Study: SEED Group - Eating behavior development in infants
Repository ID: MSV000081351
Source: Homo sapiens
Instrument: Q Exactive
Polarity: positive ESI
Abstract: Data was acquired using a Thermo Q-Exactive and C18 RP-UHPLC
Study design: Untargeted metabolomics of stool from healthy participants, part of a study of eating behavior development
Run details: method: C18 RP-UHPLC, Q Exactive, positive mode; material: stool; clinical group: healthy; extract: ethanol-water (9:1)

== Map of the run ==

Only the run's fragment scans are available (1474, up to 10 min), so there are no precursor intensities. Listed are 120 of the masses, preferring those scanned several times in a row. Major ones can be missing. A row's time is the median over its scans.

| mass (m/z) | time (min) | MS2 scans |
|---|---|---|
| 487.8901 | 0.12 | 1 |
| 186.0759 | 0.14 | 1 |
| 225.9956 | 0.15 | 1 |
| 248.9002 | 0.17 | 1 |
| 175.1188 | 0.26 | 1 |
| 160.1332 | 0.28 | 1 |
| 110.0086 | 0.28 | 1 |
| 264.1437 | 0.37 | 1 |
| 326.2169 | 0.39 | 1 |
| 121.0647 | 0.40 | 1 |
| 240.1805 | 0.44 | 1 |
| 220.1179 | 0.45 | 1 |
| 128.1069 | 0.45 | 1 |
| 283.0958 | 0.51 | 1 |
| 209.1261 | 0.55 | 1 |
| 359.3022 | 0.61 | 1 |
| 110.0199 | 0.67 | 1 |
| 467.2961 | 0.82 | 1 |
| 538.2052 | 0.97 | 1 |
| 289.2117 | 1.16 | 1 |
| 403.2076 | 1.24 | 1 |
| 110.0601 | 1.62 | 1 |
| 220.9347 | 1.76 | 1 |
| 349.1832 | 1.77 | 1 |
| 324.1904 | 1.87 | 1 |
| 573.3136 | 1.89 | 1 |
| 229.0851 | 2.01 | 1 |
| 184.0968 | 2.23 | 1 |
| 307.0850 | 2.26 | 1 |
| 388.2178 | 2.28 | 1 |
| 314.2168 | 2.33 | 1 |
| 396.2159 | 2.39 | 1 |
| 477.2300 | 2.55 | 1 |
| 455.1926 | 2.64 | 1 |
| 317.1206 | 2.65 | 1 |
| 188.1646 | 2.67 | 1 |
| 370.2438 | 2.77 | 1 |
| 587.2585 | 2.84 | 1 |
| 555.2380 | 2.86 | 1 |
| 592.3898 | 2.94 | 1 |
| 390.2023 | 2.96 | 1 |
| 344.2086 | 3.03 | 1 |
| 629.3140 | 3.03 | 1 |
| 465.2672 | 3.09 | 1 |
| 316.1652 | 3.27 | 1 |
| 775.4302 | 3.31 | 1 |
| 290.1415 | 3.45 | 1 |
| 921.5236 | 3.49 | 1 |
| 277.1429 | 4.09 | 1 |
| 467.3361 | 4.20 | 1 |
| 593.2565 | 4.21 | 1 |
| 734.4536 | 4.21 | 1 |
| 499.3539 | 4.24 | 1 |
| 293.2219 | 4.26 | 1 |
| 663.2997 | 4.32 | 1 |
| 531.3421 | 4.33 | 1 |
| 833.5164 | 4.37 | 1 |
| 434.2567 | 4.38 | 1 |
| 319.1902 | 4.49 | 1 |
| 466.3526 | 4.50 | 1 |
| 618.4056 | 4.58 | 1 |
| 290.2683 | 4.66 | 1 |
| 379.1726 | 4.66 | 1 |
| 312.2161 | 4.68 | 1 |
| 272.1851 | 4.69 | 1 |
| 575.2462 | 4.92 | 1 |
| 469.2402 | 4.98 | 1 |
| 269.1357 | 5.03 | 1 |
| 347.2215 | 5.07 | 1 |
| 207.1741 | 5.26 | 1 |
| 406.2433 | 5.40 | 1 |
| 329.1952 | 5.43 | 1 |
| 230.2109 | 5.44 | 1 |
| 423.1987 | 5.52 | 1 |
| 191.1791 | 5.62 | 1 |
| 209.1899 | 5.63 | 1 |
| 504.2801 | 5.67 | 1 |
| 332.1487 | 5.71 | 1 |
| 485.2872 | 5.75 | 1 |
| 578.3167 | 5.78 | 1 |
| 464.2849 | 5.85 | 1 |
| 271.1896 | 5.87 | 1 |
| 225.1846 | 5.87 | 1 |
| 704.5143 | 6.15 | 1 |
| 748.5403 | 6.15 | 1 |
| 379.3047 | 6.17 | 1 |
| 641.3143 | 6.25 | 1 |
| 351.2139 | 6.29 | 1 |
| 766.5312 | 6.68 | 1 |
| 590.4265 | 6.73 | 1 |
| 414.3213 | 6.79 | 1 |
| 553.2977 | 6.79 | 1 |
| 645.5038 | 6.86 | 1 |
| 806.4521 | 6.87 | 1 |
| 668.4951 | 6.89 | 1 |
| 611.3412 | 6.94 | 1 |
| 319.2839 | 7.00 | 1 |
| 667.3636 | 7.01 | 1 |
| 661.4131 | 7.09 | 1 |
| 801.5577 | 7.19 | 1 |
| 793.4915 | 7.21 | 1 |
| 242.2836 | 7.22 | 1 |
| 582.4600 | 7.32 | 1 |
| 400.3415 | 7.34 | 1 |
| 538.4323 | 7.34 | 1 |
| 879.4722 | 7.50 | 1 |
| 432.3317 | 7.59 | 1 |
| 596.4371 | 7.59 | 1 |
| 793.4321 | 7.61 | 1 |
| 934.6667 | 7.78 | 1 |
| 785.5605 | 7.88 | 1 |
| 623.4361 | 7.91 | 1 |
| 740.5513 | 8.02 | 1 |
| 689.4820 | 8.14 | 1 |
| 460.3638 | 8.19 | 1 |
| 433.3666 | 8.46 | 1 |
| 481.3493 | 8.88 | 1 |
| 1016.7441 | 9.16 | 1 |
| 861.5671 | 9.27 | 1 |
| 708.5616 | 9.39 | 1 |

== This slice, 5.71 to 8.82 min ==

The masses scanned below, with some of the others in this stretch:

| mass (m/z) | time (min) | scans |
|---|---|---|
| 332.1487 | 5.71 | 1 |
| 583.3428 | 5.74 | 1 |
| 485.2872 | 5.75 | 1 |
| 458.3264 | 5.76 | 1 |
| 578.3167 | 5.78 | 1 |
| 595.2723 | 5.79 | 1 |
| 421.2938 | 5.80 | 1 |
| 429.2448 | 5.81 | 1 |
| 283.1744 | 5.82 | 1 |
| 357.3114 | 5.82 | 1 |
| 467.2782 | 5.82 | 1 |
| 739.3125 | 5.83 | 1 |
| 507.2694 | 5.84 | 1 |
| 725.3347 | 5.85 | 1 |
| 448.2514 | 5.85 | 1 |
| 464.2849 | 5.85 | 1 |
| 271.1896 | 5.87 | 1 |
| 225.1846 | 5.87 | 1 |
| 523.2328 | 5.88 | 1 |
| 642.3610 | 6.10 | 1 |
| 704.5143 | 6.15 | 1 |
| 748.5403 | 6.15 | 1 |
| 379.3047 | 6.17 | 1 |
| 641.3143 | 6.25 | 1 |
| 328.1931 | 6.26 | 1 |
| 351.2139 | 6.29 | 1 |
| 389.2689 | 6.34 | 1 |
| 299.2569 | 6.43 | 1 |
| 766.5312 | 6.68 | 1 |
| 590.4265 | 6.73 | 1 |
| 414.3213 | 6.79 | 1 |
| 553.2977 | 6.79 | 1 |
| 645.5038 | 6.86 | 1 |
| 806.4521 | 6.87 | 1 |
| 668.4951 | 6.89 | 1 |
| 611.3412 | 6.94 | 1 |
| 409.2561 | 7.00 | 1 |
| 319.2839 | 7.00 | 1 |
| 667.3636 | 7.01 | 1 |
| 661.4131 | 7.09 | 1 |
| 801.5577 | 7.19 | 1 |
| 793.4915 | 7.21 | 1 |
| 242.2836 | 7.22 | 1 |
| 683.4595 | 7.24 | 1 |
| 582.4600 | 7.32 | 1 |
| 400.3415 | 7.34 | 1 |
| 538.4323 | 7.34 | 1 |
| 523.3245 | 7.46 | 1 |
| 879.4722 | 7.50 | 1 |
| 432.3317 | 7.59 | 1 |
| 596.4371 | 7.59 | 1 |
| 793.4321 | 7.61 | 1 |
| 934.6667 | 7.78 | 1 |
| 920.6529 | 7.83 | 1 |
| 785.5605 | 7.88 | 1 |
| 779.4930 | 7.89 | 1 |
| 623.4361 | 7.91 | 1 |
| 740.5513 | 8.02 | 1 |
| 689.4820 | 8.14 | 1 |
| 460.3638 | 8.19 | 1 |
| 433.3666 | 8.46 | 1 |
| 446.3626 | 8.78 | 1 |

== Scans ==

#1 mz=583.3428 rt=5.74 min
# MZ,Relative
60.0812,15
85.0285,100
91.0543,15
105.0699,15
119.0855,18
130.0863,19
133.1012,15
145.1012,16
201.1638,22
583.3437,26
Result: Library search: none. Formula: undetermined. Small ions: 145.1012 C11H13+, 130.0863 C6H12NO2+, 119.0855 C9H11+, 105.0699 C8H9+, 91.0543 C7H7+, 85.0285 C4H5O2+, 60.0812 C3H10N+.

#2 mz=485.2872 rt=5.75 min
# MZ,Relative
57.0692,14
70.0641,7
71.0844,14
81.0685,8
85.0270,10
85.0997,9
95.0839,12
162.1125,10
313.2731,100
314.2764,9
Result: A weak lead: LPG 16:0, C22H45O9P, [M+H]+. A better scan would help confirm this.
Peaks:
- 313.2731: C19H37O3+ (loss of C3H9O6P)
- 57.0692: C4H9+

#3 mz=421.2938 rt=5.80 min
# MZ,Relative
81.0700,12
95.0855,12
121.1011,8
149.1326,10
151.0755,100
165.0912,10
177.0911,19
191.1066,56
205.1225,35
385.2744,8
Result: C25H41O5+; most likely C25H40O5 as [M+H]+. No structure assigned.
Peaks:
- 385.2744: C25H37O3+ (loss of 2 H2O)
- 205.1225: C13H17O2+
- 191.1066: C12H15O2+
- 177.0911: C11H13O2+
- 165.0912: C10H13O2+
- 151.0755: C9H11O2+
- 149.1326: C11H17+
- 121.1011: C9H13+
- 95.0855: C7H11+
- 81.0700: C6H9+

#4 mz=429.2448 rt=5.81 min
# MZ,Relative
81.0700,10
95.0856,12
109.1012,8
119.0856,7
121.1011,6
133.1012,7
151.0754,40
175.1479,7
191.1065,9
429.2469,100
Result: C20H38NaO8+; most likely C20H38O8 as [M+Na]+. No structure assigned. A better scan would help confirm this.
Peaks:
- 429.2469: C20H38NaO8+ precursor
- 191.1065: C12H15O2+
- 175.1479: C13H19+
- 151.0754: C9H11O2+
- 121.1011: C9H13+
- 119.0856: C9H11+
- 109.1012: C8H13+
- 95.0856: C7H11+
- 81.0700: C6H9+
Structure candidates for C20H38O8 [M+Na]+, most likely first:
- CCCCCCCCCC(=O)OCCOCCOCCOCCOCC(=O)O 0.45
- none of these 0.55

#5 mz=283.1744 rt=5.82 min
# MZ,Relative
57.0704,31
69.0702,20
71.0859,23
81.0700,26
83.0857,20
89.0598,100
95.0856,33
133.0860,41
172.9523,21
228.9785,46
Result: Tentatively Hexaethylene glycol, OCCOCCOCCOCCOCCOCCO (C12H26O7, [M+H]+).
Peaks:
- 95.0856: C7H11+
- 89.0598: C4H9O2+ (loss of C8H18O5)
- 83.0857: C6H11+
- 81.0700: C6H9+
- 71.0859: C5H11+
- 69.0702: C5H9+
- 57.0704: C4H9+
Structure candidates for C12H26O7 [M+H]+, most likely first:
- Hexaethylene glycol, OCCOCCOCCOCCOCCOCCO 0.58
- none of these 0.42

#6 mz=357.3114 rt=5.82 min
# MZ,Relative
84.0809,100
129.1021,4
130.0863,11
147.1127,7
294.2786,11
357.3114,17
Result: C20H41N2O3+; most likely C20H40N2O3 as [M+H]+. No structure assigned. Likely class: Carboxylic acids and derivatives.
Peaks:
- 357.3114: C20H41N2O3+ precursor
- 294.2786: C19H36NO+ (loss of CH5NO2)
- 147.1127: C6H15N2O2+
- 130.0863: C6H12NO2+
- 84.0809: C5H10N+
Structure candidates for C20H40N2O3 [M+H]+, most likely first:
- N6-myristoyl lysine, CCCCCCCCCCCCCC(=O)NCCCCC(N)C(=O)O 0.13
- Lys-C14:0, CCCCCCCCCCCCCC(=O)NC(CCCCN)C(=O)O 0.13
- none of these 0.74

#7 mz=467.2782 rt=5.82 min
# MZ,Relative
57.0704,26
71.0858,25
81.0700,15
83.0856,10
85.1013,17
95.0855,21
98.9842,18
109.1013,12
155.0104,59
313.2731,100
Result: Comes out with scan 2, and together they fit one molecule, C22H45O9P, as [M+H]+ there and [M+H-H2O]+ here. So this ion is probably C22H44O8P+.
Peaks:
- 313.2731: C19H37O3+ (loss of C3H7O5P)
- 155.0104: C3H8O5P+
- 109.1013: C8H13+
- 98.9842: H4O4P+
- 95.0855: C7H11+
- 85.1013: C6H13+
- 83.0856: C6H11+
- 81.0700: C6H9+
- 71.0858: C5H11+
- 57.0704: C4H9+

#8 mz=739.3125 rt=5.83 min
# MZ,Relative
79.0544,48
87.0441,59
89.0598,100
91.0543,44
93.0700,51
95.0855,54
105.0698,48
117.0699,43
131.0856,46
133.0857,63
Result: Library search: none. Tentative formulas, best first: C31H51N2O18+, score 0.61; C43H47O11+, score 0.20. If C31H51N2O18+: fragment formulas: 131.0856 C10H11+, 117.0699 C9H9+, 105.0698 C8H9+, 95.0855 C7H11+, 93.0700 C7H9+, 91.0543 C7H7+, 89.0598 C4H9O2+, 87.0441 C4H7O2+, 79.0544 C6H7+.

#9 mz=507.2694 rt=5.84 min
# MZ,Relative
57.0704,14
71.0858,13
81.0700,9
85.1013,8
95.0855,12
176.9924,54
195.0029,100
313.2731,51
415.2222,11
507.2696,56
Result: Comes out with scan 2, and together they fit one molecule, C22H45O9P, as [M+H]+ there and [M+Na]+ here. Probably LPG 16:0, C22H45O9P, as [M+Na]+.
Peaks:
- 507.2696: C22H45NaO9P+ precursor
- 415.2222: C19H37NaO6P+ (loss of C3H8O3)
- 313.2731: C19H37O3+ (loss of C3H8NaO6P)
- 195.0029: C3H9NaO6P+
- 176.9924: C3H7NaO5P+
- 95.0855: C7H11+
- 85.1013: C6H13+
- 81.0700: C6H9+
- 71.0858: C5H11+
- 57.0704: C4H9+

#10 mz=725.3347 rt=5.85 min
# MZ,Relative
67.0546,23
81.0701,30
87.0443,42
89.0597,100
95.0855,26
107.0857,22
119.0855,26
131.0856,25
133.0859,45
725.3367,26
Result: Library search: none. Tentative formulas, best first: C36H53O15+, score 0.11. Small ions: 131.0856 C10H11+, 119.0855 C9H11+, 107.0857 C8H11+, 95.0855 C7H11+, 89.0597 C4H9O2+, 87.0443 C4H7O2+, 81.0701 C6H9+, 67.0546 C5H7+.

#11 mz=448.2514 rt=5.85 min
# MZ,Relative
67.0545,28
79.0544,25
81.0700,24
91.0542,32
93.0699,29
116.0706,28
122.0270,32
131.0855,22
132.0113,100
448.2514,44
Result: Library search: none. Tentative formulas, best first: C25H38NO4S+, score 0.89. Top candidate: [M+H]+ of C25H37NO4S. If C25H38NO4S+: fragments: 132.0113 C4H6NO2S+, 131.0855 C10H11+, 122.0270 C3H8NO2S+, 116.0706 C5H10NO2+, 93.0699 C7H9+, 91.0542 C7H7+, 81.0700 C6H9+, 79.0544 C6H7+, 67.0545 C5H7+.

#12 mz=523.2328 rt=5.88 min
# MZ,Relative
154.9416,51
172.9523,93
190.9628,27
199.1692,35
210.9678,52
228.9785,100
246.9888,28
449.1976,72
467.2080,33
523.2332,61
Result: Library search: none. Formula: undetermined.

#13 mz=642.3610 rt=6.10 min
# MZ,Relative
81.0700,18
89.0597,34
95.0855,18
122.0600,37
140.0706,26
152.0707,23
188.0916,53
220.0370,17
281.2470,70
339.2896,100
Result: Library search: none. Tentative formulas, best first: C29H57NO12P+, score 0.31; C34H53NNaO9+, score 0.10. Small ions: 152.0707 C8H10NO2+, 140.0706 C7H10NO2+, 122.0600 C7H8NO+, 95.0855 C7H11+, 89.0597 C4H9O2+, 81.0700 C6H9+.

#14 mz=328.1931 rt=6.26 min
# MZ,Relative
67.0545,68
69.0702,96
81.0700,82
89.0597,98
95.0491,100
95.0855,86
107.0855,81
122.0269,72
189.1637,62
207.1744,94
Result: Ion formula probably C17H30NO3S+. A better scan would help confirm this.
Peaks:
- 207.1744: C14H23O+ (loss of C3H7NO2S)
- 189.1637: C14H21+ (loss of C3H9NO3S)
- 122.0269: C3H8NO2S+
- 107.0855: C8H11+
- 95.0855: C7H11+
- 95.0491: C6H7O+
- 81.0700: C6H9+
- 69.0702: C5H9+
- 67.0545: C5H7+

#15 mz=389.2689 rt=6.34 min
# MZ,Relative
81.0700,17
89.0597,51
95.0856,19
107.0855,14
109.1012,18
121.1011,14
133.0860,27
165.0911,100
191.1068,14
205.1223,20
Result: Ion formula C24H37O4+; adduct and structure open. May be an in-source fragment.
Peaks:
- 205.1223: C13H17O2+ (loss of C11H20O2)
- 191.1068: C12H15O2+ (loss of C12H22O2)
- 165.0911: C10H13O2+
- 121.1011: C9H13+
- 109.1012: C8H13+
- 107.0855: C8H11+
- 95.0856: C7H11+
- 81.0700: C6H9+

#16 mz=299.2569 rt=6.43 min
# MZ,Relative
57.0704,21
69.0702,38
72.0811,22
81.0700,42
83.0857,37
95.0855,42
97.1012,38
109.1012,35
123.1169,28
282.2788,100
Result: Ion formula C18H35O3+; adduct and structure open.
Peaks:
- 123.1169: C9H15+ (loss of C9H20O3)
- 109.1012: C8H13+ (loss of C10H22O3)
- 97.1012: C7H13+
- 95.0855: C7H11+
- 83.0857: C6H11+
- 81.0700: C6H9+
- 69.0702: C5H9+
- 57.0704: C4H9+

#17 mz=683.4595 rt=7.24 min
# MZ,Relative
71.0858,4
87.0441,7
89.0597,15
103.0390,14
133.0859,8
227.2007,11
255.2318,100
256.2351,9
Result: Ion formula probably C34H67O13+.
Peaks:
- 255.2318: C16H31O2+
- 227.2007: C14H27O2+
- 103.0390: C4H7O3+
- 89.0597: C4H9O2+
- 87.0441: C4H7O2+

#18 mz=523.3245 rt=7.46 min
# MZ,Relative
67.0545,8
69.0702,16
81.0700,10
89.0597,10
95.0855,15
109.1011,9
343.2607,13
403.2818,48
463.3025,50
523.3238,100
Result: C27H48NaO8+; most likely C27H48O8 as [M+Na]+. No structure assigned.
Peaks:
- 523.3238: C27H48NaO8+ precursor
- 463.3025: C25H44NaO6+ (loss of C2H4O2)
- 403.2818: C23H40NaO4+ (loss of C4H8O4)
- 343.2607: C21H36NaO2+ (loss of C6H12O6)
- 109.1011: C8H13+
- 95.0855: C7H11+
- 81.0700: C6H9+
- 69.0702: C5H9+
- 67.0545: C5H7+

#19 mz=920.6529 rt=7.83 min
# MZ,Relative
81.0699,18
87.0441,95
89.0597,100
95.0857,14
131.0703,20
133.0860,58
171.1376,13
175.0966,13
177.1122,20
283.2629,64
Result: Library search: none. Formula: undetermined. Small ions: 131.0703 C6H11O3+, 95.0857 C7H11+, 89.0597 C4H9O2+, 87.0441 C4H7O2+, 81.0699 C6H9+.

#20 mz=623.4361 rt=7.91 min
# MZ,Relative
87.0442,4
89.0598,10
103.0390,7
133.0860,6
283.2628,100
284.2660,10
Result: Tentatively CCCCCCCCCCCCCCCC(=O)OCCOCCOCCOCCOCCOCCOCCOCC(=O)O or a related isomer (C32H62O11, [M+H]+).
Peaks:
- 283.2628: C18H35O2+
- 103.0390: C4H7O3+
- 89.0598: C4H9O2+
Structure candidates for C32H62O11 [M+H]+, most likely first:
- CCCCCCCCCCCCCCCC(=O)OCCOCCOCCOCCOCCOCCOCCOCC(=O)O 0.41
- none of these 0.59

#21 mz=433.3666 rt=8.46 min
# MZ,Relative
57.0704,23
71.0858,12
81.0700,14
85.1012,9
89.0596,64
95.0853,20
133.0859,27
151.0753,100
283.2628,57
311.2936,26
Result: C28H49O3+; most likely C28H48O3 as [M+H]+. No structure assigned. A better scan would help confirm this.
Peaks:
- 311.2936: C20H39O2+ (loss of C8H10O)
- 283.2628: C18H35O2+ (loss of C10H14O)
- 151.0753: C9H11O2+
- 95.0853: C7H11+
- 85.1012: C6H13+
- 81.0700: C6H9+
- 71.0858: C5H11+
- 57.0704: C4H9+
Structure candidates for C28H48O3 [M+H]+, most likely first:
- 13'-Hydroxy-gamma-tocopherol, Cc1c(O)cc2c(c1C)OC(C)(CCCC(C)CCCC(C)CCCC(C)CO)CC2 0.26
- Cc1cc(O)c(C)c2c1OC(C)(CCCC(C)CCCC(C)CCCC(C)CO)CC2 (in silico) 0.03
- none of these 0.71

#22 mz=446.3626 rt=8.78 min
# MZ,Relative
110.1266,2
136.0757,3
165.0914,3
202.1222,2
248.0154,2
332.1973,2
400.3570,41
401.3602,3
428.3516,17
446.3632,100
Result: Ion formula probably C28H48NO3+. A better scan would help confirm this.
Peaks:
- 446.3632: C28H48NO3+ precursor
- 428.3516: C28H46NO2+ (loss of H2O)
- 400.3570: C27H46NO+ (loss of CH2O2)
- 202.1222: C13H16NO+
- 165.0914: C10H13O2+
- 136.0757: C8H10NO+

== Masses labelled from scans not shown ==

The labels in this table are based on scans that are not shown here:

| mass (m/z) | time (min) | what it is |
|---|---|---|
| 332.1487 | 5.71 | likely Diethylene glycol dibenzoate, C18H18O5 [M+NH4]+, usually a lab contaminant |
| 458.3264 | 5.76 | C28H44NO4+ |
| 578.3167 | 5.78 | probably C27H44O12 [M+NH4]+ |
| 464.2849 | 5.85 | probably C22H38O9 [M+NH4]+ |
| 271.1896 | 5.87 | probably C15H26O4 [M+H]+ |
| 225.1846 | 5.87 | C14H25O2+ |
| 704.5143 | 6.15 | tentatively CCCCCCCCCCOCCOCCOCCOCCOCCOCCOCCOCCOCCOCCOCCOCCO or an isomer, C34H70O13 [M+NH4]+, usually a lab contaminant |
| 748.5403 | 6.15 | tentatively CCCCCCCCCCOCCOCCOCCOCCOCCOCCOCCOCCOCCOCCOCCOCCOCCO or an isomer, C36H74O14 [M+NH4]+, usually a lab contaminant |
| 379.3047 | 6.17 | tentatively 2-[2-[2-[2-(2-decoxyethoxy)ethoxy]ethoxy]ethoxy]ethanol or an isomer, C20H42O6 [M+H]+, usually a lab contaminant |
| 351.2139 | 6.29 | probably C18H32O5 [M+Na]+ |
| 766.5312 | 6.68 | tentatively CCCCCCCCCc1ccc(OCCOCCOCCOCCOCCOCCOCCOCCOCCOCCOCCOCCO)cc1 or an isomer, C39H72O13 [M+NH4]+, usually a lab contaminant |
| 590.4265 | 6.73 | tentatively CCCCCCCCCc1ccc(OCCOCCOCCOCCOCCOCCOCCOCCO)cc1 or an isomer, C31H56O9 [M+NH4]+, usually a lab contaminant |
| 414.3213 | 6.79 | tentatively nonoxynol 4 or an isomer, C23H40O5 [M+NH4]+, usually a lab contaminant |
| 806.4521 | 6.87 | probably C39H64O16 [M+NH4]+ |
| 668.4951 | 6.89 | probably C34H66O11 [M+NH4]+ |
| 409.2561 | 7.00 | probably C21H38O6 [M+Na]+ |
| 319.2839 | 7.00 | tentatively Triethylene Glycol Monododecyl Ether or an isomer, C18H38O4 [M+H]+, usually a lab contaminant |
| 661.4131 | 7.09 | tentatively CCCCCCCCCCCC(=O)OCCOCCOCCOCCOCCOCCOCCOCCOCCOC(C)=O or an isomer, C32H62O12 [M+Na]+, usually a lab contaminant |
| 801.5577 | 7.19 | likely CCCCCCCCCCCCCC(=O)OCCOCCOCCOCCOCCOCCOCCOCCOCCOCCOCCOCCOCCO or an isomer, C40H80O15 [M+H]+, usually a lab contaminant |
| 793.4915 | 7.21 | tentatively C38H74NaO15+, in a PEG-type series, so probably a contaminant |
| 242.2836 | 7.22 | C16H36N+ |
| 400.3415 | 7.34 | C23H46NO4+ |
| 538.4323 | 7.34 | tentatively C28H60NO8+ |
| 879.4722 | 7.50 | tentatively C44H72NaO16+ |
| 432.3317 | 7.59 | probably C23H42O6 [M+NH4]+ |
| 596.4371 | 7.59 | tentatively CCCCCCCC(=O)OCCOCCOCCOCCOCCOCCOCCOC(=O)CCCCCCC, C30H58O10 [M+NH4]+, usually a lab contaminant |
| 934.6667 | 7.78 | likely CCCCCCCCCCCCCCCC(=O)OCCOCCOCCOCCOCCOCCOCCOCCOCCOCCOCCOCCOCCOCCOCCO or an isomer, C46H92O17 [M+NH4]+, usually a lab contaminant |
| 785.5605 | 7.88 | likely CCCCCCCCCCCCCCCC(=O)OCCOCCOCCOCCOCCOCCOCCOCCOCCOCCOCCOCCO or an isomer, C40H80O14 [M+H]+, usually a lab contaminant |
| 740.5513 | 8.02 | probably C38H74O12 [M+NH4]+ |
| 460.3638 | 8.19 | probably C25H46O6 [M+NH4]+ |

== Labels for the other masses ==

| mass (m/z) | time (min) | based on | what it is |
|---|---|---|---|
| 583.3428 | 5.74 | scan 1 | unlabelled |
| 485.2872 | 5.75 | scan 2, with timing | probably [M+H]+ of the molecule that gives 507.2694 (likely LPG 16:0) |
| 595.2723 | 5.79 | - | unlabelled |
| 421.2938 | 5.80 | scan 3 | probably C25H40O5 [M+H]+ |
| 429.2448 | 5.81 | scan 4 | probably C20H38O8 [M+Na]+ |
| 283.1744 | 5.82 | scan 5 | tentatively Hexaethylene glycol, C12H26O7 [M+H]+, usually a lab contaminant |
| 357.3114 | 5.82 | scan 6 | probably C20H40N2O3 [M+H]+ |
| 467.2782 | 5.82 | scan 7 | tentatively C22H44O8P+ |
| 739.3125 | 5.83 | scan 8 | unlabelled |
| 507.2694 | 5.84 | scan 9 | likely LPG 16:0, C22H45O9P [M+Na]+ |
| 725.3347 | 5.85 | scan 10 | unlabelled |
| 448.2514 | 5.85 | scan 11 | unlabelled |
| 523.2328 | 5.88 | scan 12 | unlabelled |
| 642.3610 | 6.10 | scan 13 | unlabelled |
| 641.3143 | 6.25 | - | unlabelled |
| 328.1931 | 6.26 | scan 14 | tentatively C17H30NO3S+ |
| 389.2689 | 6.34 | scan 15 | C24H37O4+ |
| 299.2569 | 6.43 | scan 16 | C18H35O3+ |
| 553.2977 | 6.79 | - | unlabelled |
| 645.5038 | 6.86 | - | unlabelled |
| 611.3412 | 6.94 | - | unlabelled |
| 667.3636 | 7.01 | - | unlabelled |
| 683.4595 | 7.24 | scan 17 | tentatively C34H67O13+ |
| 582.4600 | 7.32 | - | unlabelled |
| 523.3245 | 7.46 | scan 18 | probably C27H48O8 [M+Na]+ |
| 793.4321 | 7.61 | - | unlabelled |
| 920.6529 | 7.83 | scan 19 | unlabelled |
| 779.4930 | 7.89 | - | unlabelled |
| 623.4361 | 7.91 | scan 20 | tentatively CCCCCCCCCCCCCCCC(=O)OCCOCCOCCOCCOCCOCCOCCOCC(=O)O or an isomer, C32H62O11 [M+H]+, usually a lab contaminant |
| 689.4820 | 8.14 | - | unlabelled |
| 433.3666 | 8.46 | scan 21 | probably C28H48O3 [M+H]+ |
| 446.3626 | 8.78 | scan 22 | tentatively C28H48NO3+ |

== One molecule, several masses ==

- At 5.84 min, 2 masses probably come from one molecule, likely LPG 16:0 (C22H45O9P): 507.2694 [M+Na]+ and 485.2872 [M+H]+.